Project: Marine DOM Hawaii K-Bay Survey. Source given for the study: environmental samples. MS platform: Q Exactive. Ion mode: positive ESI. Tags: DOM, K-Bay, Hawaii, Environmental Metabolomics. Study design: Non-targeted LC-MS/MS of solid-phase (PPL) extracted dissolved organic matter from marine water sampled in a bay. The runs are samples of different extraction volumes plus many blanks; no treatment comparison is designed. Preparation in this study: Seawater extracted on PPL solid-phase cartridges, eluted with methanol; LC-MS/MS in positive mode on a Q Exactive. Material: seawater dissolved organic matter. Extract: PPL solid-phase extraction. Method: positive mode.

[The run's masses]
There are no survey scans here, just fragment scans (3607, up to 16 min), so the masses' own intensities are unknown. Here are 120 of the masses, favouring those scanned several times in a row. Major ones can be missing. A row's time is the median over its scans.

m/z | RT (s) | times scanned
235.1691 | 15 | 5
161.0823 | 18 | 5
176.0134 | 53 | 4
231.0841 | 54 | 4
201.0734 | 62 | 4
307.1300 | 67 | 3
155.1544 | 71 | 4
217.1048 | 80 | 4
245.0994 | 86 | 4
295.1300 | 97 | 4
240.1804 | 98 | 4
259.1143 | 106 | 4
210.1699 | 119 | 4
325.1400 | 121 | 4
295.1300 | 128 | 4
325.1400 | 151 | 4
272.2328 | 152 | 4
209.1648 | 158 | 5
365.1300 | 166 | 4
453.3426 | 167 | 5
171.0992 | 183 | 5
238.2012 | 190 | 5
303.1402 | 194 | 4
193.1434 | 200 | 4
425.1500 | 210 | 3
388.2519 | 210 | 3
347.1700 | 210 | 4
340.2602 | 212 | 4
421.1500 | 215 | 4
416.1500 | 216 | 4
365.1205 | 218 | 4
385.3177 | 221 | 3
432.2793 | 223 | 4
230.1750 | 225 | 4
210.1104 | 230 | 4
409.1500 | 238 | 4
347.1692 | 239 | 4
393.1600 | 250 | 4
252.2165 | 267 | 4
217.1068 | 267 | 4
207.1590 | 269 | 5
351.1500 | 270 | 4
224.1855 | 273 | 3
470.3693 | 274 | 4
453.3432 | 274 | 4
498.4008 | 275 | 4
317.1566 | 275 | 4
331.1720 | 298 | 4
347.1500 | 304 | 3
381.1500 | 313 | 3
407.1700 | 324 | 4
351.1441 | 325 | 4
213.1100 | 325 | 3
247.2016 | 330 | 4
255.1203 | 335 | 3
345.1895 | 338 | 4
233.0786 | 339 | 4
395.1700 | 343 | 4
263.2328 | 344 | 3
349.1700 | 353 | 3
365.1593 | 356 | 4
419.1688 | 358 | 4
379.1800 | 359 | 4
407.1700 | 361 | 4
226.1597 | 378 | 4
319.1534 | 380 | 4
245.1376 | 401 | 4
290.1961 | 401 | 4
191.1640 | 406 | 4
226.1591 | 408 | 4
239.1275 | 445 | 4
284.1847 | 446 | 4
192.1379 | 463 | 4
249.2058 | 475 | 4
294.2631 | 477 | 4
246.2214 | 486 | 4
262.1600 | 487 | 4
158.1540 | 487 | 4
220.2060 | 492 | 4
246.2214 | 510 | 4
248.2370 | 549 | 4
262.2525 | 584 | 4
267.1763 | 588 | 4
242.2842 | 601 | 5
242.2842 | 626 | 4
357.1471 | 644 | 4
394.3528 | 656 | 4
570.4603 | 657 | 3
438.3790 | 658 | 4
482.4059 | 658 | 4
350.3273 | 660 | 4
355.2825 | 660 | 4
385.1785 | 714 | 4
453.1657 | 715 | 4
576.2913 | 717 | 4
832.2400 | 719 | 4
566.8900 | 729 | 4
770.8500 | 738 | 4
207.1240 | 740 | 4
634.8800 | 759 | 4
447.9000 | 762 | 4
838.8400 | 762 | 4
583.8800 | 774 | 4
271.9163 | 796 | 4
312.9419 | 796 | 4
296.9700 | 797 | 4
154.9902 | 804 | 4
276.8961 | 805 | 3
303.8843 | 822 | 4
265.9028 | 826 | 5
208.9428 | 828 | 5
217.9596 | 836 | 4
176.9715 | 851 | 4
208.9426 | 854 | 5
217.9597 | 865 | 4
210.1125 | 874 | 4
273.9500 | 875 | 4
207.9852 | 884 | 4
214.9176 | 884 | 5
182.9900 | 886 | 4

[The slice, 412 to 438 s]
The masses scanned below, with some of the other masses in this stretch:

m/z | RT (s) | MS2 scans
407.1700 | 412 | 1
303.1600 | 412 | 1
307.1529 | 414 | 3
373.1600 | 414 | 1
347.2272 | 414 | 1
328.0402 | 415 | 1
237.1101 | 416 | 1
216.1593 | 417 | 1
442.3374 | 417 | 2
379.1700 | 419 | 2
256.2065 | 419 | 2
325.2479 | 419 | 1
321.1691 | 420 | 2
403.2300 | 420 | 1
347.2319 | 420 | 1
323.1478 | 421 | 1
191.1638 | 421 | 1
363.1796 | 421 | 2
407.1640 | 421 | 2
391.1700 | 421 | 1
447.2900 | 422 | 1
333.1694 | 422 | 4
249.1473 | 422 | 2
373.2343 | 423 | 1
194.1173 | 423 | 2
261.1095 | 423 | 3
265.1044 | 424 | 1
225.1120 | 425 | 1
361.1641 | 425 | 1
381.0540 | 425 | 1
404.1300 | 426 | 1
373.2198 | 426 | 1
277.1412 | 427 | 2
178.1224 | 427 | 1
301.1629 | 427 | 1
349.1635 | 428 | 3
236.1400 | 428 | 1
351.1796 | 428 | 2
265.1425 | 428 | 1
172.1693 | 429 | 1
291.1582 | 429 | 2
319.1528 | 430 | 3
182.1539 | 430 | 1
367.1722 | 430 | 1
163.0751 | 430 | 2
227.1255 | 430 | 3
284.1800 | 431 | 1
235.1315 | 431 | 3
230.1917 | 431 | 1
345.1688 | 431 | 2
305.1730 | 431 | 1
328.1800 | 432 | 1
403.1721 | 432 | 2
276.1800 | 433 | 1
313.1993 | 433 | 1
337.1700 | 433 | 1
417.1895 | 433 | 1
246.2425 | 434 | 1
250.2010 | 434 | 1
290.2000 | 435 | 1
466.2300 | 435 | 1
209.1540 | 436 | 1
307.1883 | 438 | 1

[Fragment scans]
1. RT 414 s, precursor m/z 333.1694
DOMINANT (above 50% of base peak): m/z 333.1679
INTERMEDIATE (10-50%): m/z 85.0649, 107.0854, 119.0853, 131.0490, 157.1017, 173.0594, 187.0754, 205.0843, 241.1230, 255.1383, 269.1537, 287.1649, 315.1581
Ion formula C19H25O5+; adduct and structure open.
Peaks:
m/z 333.1679 precursor
m/z 315.1581 C19H23O4+ loss of H2O
m/z 287.1649 C18H23O3+ loss of CH2O2
m/z 269.1537 C18H21O2+ loss of CH2O2 + H2O
m/z 255.1383 C17H19O2+ loss of C2H6O3
m/z 241.1230 C16H17O2+ loss of C3H8O3
m/z 187.0754 C12H11O2+
m/z 173.0594 C11H9O2+
m/z 157.1017 C12H13+
m/z 131.0490 C9H7O+
m/z 119.0853 C9H11+
m/z 107.0854 C8H11+
m/z 85.0649 C5H9O+

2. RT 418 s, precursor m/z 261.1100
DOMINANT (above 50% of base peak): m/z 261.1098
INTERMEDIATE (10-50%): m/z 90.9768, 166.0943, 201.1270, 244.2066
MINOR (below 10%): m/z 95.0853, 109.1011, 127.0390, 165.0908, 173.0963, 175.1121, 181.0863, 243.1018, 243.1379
Tentative composition C13H18NaO4+. A better scan would help confirm this.

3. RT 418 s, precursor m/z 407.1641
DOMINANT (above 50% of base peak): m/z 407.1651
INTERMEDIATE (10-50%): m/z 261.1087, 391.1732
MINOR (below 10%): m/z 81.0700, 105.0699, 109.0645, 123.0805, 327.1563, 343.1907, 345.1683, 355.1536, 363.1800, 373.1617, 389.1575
Fragments with one fitting formula: 105.0699 C8H9+, 81.0700 C6H9+. Formula: undetermined. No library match.

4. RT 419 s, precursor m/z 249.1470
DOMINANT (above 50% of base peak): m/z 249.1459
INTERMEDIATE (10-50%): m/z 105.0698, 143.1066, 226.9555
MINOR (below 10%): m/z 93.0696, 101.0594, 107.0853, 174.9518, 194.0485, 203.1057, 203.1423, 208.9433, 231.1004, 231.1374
Neutral losses: H2O to 231.1374, CH2O2 to 203.1423, C2H6O to 203.1057. Fragments with one fitting formula: 107.0853 C8H11+, 105.0698 C8H9+, 93.0696 C7H9+. Formula: undetermined. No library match.

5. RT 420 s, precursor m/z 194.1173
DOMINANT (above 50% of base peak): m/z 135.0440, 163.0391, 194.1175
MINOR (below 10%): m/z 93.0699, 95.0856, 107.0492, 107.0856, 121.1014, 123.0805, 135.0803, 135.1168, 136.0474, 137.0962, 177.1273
Ion formula C11H16NO2+; adduct and structure open.

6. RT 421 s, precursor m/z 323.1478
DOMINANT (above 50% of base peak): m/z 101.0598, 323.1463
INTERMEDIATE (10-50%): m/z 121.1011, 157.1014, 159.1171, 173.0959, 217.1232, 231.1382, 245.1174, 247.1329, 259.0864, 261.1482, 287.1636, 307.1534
Ranked ion formulas (unconfirmed): C17H23O6+, score 0.83. The first would be C17H22O6 as [M+H]+. If C17H23O6+: peaks explained: 261.1482 C16H21O3+, 247.1329 C15H19O3+, 245.1174 C15H17O3+, 231.1382 C15H19O2+, 217.1232 C14H17O2+, 173.0959 C12H13O+, 159.1171 C12H15+, 157.1014 C12H13+, 121.1011 C9H13+, 101.0598 C5H9O2+. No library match.

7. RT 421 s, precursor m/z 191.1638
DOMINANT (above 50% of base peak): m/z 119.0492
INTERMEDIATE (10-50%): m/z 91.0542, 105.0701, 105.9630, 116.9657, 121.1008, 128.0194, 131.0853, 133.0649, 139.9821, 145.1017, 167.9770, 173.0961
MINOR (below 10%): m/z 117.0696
Formula: undetermined. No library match.

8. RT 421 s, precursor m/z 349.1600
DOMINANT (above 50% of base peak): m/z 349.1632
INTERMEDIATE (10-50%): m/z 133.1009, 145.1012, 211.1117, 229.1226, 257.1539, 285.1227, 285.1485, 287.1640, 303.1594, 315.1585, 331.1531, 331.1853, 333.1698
Reads as calcium adduct ion (CaC14H31NO4S+).

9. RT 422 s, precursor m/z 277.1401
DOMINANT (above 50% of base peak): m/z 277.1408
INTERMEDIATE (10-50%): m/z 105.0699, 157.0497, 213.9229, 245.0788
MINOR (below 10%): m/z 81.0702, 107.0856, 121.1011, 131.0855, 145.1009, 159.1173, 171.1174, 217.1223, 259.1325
Tentative composition C14H22NaO4+. This spectrum alone may not be enough to confirm it.
Peaks:
m/z 277.1408 precursor
m/z 217.1223 C14H17O2+
m/z 171.1174 C13H15+
m/z 159.1173 C12H15+
m/z 157.0497 C7H9O4+
m/z 145.1009 C11H13+
m/z 131.0855 C10H11+
m/z 121.1011 C9H13+
m/z 107.0856 C8H11+
m/z 105.0699 C8H9+
m/z 81.0702 C6H9+

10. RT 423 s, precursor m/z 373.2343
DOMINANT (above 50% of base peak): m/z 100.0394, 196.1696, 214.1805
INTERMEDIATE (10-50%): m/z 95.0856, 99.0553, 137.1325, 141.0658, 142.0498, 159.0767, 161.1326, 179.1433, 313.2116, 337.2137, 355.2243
C18H33N2O6+; most likely C18H32N2O6 as [M+H]+. No structure assigned.
Peaks:
m/z 355.2243 C18H31N2O5+ loss of H2O
m/z 337.2137 C18H29N2O4+ loss of 2 H2O
m/z 313.2116 C16H29N2O4+ loss of C2H4O2
m/z 214.1805 C12H24NO2+
m/z 196.1696 C12H22NO+
m/z 179.1433 C12H19O+
m/z 161.1326 C12H17+
m/z 159.0767 C6H11N2O3+
m/z 142.0498 C6H8NO3+
m/z 141.0658 C6H9N2O2+
m/z 137.1325 C10H17+
m/z 100.0394 C4H6NO2+
m/z 99.0553 C4H7N2O+
m/z 95.0856 C7H11+

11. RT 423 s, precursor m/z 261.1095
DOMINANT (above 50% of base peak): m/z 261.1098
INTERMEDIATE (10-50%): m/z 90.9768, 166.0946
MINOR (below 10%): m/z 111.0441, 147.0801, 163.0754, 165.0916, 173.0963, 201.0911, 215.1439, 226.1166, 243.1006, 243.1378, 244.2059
Tentative composition C13H18NaO4+. A better scan would help confirm this.

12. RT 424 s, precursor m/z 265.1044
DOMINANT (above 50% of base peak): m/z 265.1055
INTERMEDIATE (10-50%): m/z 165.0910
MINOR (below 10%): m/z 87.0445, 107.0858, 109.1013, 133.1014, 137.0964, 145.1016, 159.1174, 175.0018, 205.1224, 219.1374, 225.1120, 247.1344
C12H18NaO5+; most likely C12H18O5 as [M+Na]+. No structure assigned.
Peaks:
m/z 265.1055 precursor
m/z 225.1120 C12H17O4+ loss of HNaO
m/z 165.0910 C10H13O2+
m/z 145.1016 C11H13+
m/z 137.0964 C9H13O+
m/z 133.1014 C10H13+
m/z 109.1013 C8H13+
m/z 107.0858 C8H11+
m/z 87.0445 C4H7O2+

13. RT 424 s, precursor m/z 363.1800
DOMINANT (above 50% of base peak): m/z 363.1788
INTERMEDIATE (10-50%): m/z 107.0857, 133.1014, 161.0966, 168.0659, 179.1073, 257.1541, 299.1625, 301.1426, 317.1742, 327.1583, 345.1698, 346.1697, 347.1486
C20H27O6+; most likely C20H26O6 as [M+H]+. No structure assigned.
Peaks:
m/z 363.1788 precursor
m/z 347.1486 C19H23O6+ loss of CH4
m/z 345.1698 C20H25O5+ loss of H2O
m/z 327.1583 C20H23O4+ loss of 2 H2O
m/z 317.1742 C19H25O4+ loss of CH2O2
m/z 301.1426 C18H21O4+ loss of C2H6O2
m/z 299.1625 C19H23O3+ loss of CH2O2 + H2O
m/z 257.1541 C17H21O2+
m/z 179.1073 C11H15O2+
m/z 161.0966 C11H13O+
m/z 133.1014 C10H13+
m/z 107.0857 C8H11+

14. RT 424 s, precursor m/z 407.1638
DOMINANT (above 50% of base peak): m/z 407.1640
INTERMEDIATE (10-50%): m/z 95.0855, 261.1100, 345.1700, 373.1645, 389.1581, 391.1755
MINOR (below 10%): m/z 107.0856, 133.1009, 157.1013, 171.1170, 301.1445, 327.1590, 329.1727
Fragments with one fitting formula: 171.1170 C13H15+, 157.1013 C12H13+, 133.1009 C10H13+, 107.0856 C8H11+, 95.0855 C7H11+. Formula: undetermined. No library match.

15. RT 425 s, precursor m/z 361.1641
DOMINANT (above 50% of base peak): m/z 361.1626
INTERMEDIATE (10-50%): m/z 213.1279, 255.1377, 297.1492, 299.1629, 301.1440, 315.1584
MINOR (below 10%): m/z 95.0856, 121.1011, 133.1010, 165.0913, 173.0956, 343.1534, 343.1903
C20H25O6+; most likely C20H24O6 as [M+H]+. No structure assigned.
Peaks:
m/z 361.1626 precursor
m/z 343.1534 C20H23O5+ loss of H2O
m/z 315.1584 C19H23O4+ loss of CH2O2
m/z 301.1440 C18H21O4+ loss of C2H4O2
m/z 299.1629 C19H23O3+ loss of CH2O3
m/z 297.1492 C19H21O3+ loss of CH2O2 + H2O
m/z 255.1377 C17H19O2+
m/z 213.1279 C15H17O+
m/z 173.0956 C12H13O+
m/z 165.0913 C10H13O2+
m/z 133.1010 C10H13+
m/z 121.1011 C9H13+
m/z 95.0856 C7H11+

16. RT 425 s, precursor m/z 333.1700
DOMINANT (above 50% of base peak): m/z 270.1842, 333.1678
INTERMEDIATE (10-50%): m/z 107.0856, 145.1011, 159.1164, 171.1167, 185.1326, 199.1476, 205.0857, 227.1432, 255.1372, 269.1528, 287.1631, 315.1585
Ion formula C19H25O5+; adduct and structure open.
Peaks:
m/z 333.1678 precursor
m/z 315.1585 C19H23O4+ loss of H2O
m/z 287.1631 C18H23O3+ loss of CH2O2
m/z 269.1528 C18H21O2+ loss of CH2O2 + H2O
m/z 255.1372 C17H19O2+ loss of C2H6O3
m/z 227.1432 C16H19O+
m/z 205.0857 C12H13O3+
m/z 199.1476 C15H19+
m/z 185.1326 C14H17+
m/z 171.1167 C13H15+
m/z 159.1164 C12H15+
m/z 145.1011 C11H13+
m/z 107.0856 C8H11+

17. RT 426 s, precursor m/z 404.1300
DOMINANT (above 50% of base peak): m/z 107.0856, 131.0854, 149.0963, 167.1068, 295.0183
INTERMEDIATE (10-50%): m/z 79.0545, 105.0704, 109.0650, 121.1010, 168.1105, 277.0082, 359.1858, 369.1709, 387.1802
Fragments with one fitting formula: 131.0854 C10H11+, 121.1010 C9H13+, 107.0856 C8H11+, 105.0704 C8H9+, 79.0545 C6H7+. Ranked ion formulas (unconfirmed): C15H22N3O10+, score 0.17. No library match.

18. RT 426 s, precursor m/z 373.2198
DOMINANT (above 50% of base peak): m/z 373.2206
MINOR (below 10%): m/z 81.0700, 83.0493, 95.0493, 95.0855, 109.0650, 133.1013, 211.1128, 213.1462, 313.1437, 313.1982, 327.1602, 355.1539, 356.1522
Neutral losses: C2H4O2 to 313.1982. Fragments with one fitting formula: 133.1013 C10H13+, 95.0855 C7H11+, 81.0700 C6H9+. Formula: undetermined. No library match.

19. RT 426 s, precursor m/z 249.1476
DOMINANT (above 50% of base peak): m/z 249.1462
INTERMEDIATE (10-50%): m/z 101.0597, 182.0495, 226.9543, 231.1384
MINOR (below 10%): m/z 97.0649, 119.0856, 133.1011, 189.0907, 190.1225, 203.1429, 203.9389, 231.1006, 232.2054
Neutral losses: H2O to 231.1384, CH2O2 to 203.1429. Fragments with one fitting formula: 133.1011 C10H13+, 119.0856 C9H11+. Formula: undetermined. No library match.

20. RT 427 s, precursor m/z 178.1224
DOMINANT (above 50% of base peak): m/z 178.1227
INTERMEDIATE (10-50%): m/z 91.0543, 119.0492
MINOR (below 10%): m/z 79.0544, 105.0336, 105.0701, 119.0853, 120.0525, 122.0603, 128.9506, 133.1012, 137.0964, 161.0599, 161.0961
Ion formula C11H16NO+; adduct and structure open.
Peaks:
m/z 178.1227 precursor
m/z 137.0964 C9H13O+ loss of C2H3N
m/z 133.1012 C10H13+ loss of CH3NO
m/z 122.0603 C7H8NO+ loss of C4H8
m/z 119.0853 C9H11+ loss of C2H5NO
m/z 119.0492 C8H7O+ loss of C3H9N
m/z 105.0336 C7H5O+ loss of C4H11N
m/z 91.0543 C7H7+ loss of C4H9NO

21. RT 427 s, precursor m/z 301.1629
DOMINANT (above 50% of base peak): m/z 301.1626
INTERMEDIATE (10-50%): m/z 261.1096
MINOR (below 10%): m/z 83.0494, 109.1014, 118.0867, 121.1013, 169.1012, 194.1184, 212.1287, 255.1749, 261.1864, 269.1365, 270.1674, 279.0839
Neutral losses: CH4O to 269.1365. Fragments with one fitting formula: 169.1012 C13H13+, 121.1013 C9H13+, 118.0867 C5H12NO2+, 109.1014 C8H13+. Formula: undetermined. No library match.

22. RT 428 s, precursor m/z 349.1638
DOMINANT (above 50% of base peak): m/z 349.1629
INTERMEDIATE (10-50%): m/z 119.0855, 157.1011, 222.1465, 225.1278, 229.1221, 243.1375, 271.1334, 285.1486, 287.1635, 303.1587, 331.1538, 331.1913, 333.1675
C19H25O6+; most likely C19H24O6 as [M+H]+. No structure assigned.
Possible structures for C19H24O6 [M+H]+ (probability):
0.15 CC(C)C1OC(=O)C=C2C3(C)CCC(O)C4(C)C(=O)OC(C34)C3OC213
0.13 Abyssomicin I, CC1CCC(=O)C2=C3OC4(C)C(C)CC3(OC2=O)C(C=CC1O)C4O
0.09 CC(CO)C1OC(=O)C=C2C3(C)CCCC4(C)C(=O)OC(C43)C3OC213
0.03 2,3-dihydro,2-hydroxypodolide, CC(C)C1OC(=O)C=C2C3(C)CC(O)CC4(C)C(=O)OC(C43)C3OC213
0.60 not listed
Peaks:
m/z 349.1629 precursor
m/z 331.1538 C19H23O5+ loss of H2O
m/z 303.1587 C18H23O4+ loss of CH2O2
m/z 287.1635 C18H23O3+ loss of CH2O3
m/z 285.1486 C18H21O3+ loss of CH2O2 + H2O
m/z 271.1334 C17H19O3+ loss of C2H6O3
m/z 243.1375 C16H19O2+
m/z 229.1221 C15H17O2+
m/z 225.1278 C16H17O+
m/z 157.1011 C12H13+
m/z 119.0855 C9H11+

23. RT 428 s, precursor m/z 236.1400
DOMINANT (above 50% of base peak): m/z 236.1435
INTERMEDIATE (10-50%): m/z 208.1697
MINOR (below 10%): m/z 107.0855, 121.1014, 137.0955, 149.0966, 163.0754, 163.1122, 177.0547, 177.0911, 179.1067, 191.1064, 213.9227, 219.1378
Fragments with one fitting formula: 149.0966 C10H13O+, 121.1014 C9H13+, 107.0855 C8H11+. Formula: undetermined. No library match.

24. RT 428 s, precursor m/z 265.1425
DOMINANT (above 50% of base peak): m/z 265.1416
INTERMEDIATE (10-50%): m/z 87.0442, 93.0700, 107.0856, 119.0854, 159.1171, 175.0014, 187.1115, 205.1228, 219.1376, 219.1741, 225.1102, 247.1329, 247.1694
Ion formula C15H21O4+; adduct and structure open. A better scan would help confirm this.
Possible structures (probability):
0.10 artemisinin, CC1CCC2C(C)C(=O)OC3OC4(C)CCC1C32OO4 as [M+H-H2O]+
0.04 pentalenolactone D, CC1C(=O)OCC2C(C(=O)O)=CC3CC(C)(C)CC312 as [M+H]+
0.04 neopentalenolactone D, CC1OC(=O)CC2C(C(=O)O)=CC3CC(C)(C)CC312 as [M+H]+
0.82 not listed
Peaks:
m/z 265.1416 precursor
m/z 247.1329 C15H19O3+ loss of H2O
m/z 219.1376 C14H19O2+ loss of CH2O2
m/z 205.1228 C13H17O2+ loss of C2H4O2
m/z 187.1115 C13H15O+ loss of C2H6O3
m/z 159.1171 C12H15+
m/z 119.0854 C9H11+
m/z 107.0856 C8H11+
m/z 93.0700 C7H9+
m/z 87.0442 C4H7O2+

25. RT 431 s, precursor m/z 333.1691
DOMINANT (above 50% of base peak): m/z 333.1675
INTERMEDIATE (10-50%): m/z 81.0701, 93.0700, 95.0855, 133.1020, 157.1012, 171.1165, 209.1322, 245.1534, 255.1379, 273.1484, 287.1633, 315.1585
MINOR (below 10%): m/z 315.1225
Ion formula C19H25O5+; adduct and structure open.
Peaks:
m/z 333.1675 precursor
m/z 315.1585 C19H23O4+ loss of H2O
m/z 287.1633 C18H23O3+ loss of CH2O2
m/z 273.1484 C17H21O3+ loss of C2H4O2
m/z 255.1379 C17H19O2+ loss of C2H6O3
m/z 245.1534 C16H21O2+ loss of C3H4O3
m/z 209.1322 C16H17+
m/z 171.1165 C13H15+
m/z 157.1012 C12H13+
m/z 133.1020 C10H13+
m/z 95.0855 C7H11+
m/z 93.0700 C7H9+
m/z 81.0701 C6H9+

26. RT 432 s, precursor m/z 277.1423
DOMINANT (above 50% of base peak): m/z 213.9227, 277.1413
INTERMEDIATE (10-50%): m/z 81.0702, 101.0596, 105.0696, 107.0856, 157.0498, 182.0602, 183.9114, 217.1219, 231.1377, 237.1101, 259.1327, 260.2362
Neutral losses: H2O to 259.1327, CH2O2 to 231.1377, C2H4O2 to 217.1219. Fragments with one fitting formula: 107.0856 C8H11+, 105.0696 C8H9+, 81.0702 C6H9+. Formula: undetermined. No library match.

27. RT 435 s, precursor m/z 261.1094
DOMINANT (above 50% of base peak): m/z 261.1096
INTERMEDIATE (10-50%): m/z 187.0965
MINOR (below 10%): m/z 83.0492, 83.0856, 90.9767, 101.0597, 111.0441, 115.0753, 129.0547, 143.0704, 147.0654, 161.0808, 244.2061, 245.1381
Tentative composition C13H18NaO4+.
Peaks:
m/z 261.1096 precursor
m/z 187.0965 C9H15O4+ loss of C4H3Na
m/z 161.0808 C7H13O4+
m/z 147.0654 C6H11O4+
m/z 143.0704 C7H11O3+
m/z 129.0547 C6H9O3+
m/z 115.0753 C6H11O2+
m/z 111.0441 C6H7O2+
m/z 101.0597 C5H9O2+
m/z 83.0856 C6H11+
m/z 83.0492 C5H7O+

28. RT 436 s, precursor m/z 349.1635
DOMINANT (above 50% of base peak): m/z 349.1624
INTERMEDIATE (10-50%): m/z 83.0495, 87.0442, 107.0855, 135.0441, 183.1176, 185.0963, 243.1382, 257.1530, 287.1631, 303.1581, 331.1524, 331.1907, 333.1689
C19H25O6+; most likely C19H24O6 as [M+H]+. No structure assigned.
Possible structures for C19H24O6 [M+H]+ (probability):
0.18 Abyssomicin I, CC1CCC(=O)C2=C3OC4(C)C(C)CC3(OC2=O)C(C=CC1O)C4O
0.16 Abybetaomicin H, CC1CC(C)C(=O)C2=C3OC4C(C)CC3(OC2=O)C(CCC1=O)C4O
0.07 Eurycomalactone, CC1=CC(=O)C(O)C2(C)C1CC(=O)C1(C)C3C(=O)OC(C3C)C(O)C12
0.59 not listed
Peaks:
m/z 349.1624 precursor
m/z 331.1524 C19H23O5+ loss of H2O
m/z 303.1581 C18H23O4+ loss of CH2O2
m/z 287.1631 C18H23O3+ loss of CH2O3
m/z 257.1530 C17H21O2+ loss of C2H4O4
m/z 243.1382 C16H19O2+
m/z 185.0963 C13H13O+
m/z 183.1176 C14H15+
m/z 135.0441 C8H7O2+
m/z 107.0855 C8H11+
m/z 87.0442 C4H7O2+
m/z 83.0495 C5H7O+

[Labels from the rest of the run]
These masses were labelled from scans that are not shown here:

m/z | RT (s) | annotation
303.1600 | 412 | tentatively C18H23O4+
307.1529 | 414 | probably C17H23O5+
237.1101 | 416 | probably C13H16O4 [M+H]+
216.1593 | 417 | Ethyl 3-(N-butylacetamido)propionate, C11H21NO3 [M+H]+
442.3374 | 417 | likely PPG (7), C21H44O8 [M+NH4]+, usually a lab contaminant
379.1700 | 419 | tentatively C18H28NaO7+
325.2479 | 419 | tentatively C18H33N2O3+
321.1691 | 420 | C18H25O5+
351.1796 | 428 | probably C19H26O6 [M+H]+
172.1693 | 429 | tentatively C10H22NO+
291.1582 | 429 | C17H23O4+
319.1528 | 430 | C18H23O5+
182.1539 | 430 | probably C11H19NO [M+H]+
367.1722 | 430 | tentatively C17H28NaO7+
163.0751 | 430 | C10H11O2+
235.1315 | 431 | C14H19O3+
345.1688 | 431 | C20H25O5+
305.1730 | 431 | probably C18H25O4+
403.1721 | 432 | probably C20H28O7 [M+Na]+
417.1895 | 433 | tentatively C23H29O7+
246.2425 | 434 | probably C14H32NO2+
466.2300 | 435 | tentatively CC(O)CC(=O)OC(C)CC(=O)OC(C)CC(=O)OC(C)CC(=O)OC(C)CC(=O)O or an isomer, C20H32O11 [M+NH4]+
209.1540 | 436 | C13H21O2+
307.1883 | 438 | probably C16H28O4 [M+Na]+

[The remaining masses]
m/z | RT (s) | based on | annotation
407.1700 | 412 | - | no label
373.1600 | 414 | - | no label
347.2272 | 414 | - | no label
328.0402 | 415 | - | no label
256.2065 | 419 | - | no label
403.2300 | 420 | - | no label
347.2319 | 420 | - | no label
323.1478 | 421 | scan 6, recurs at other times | no label (perhaps background, or a peak's tail)
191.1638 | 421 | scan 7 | no label
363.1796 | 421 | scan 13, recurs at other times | probably C20H26O6 [M+H]+ (perhaps background, or a peak's tail)
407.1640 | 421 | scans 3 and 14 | no label
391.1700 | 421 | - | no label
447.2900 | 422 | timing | probably [M+Na]+ of the molecule that gives 442.3374 (likely PPG (7)), usually a lab contaminant
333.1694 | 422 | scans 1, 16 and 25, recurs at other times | C19H25O5+ (perhaps background, or a peak's tail)
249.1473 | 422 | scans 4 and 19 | no label
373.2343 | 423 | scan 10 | probably C18H32N2O6 [M+H]+
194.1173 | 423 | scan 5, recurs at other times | probably C11H16NO2+ (perhaps background, or a peak's tail)
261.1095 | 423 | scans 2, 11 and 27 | tentatively C13H18NaO4+
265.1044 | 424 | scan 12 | probably C12H18O5 [M+Na]+
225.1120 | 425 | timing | probably [M+H-H2O]+ of the molecule that gives 265.1044 (C12H18O5)
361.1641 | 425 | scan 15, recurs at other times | probably C20H24O6 [M+H]+ (perhaps background, or a peak's tail)
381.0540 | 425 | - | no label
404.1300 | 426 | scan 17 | no label
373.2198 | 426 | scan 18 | no label
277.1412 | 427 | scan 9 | tentatively C14H22NaO4+
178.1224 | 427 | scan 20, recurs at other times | C11H16NO+ (perhaps background, or a peak's tail)
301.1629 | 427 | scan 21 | no label
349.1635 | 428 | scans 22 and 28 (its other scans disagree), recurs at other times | probably C19H24O6 [M+H]+ (perhaps background, or a peak's tail)
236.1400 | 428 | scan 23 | no label
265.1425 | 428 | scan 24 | probably C15H21O4+
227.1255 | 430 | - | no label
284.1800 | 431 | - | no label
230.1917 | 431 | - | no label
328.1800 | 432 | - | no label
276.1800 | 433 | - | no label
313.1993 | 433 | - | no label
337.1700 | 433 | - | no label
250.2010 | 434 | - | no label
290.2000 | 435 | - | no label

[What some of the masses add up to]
- At 417 s, 2 masses probably come from one molecule, likely PPG (7) (C21H44O8), usually a lab contaminant: 442.3374 [M+NH4]+ and 447.2900 [M+Na]+.
- At 424 s, 2 masses probably come from one molecule, C12H18O5: 265.1044 [M+Na]+ and 225.1120 [M+H-H2O]+.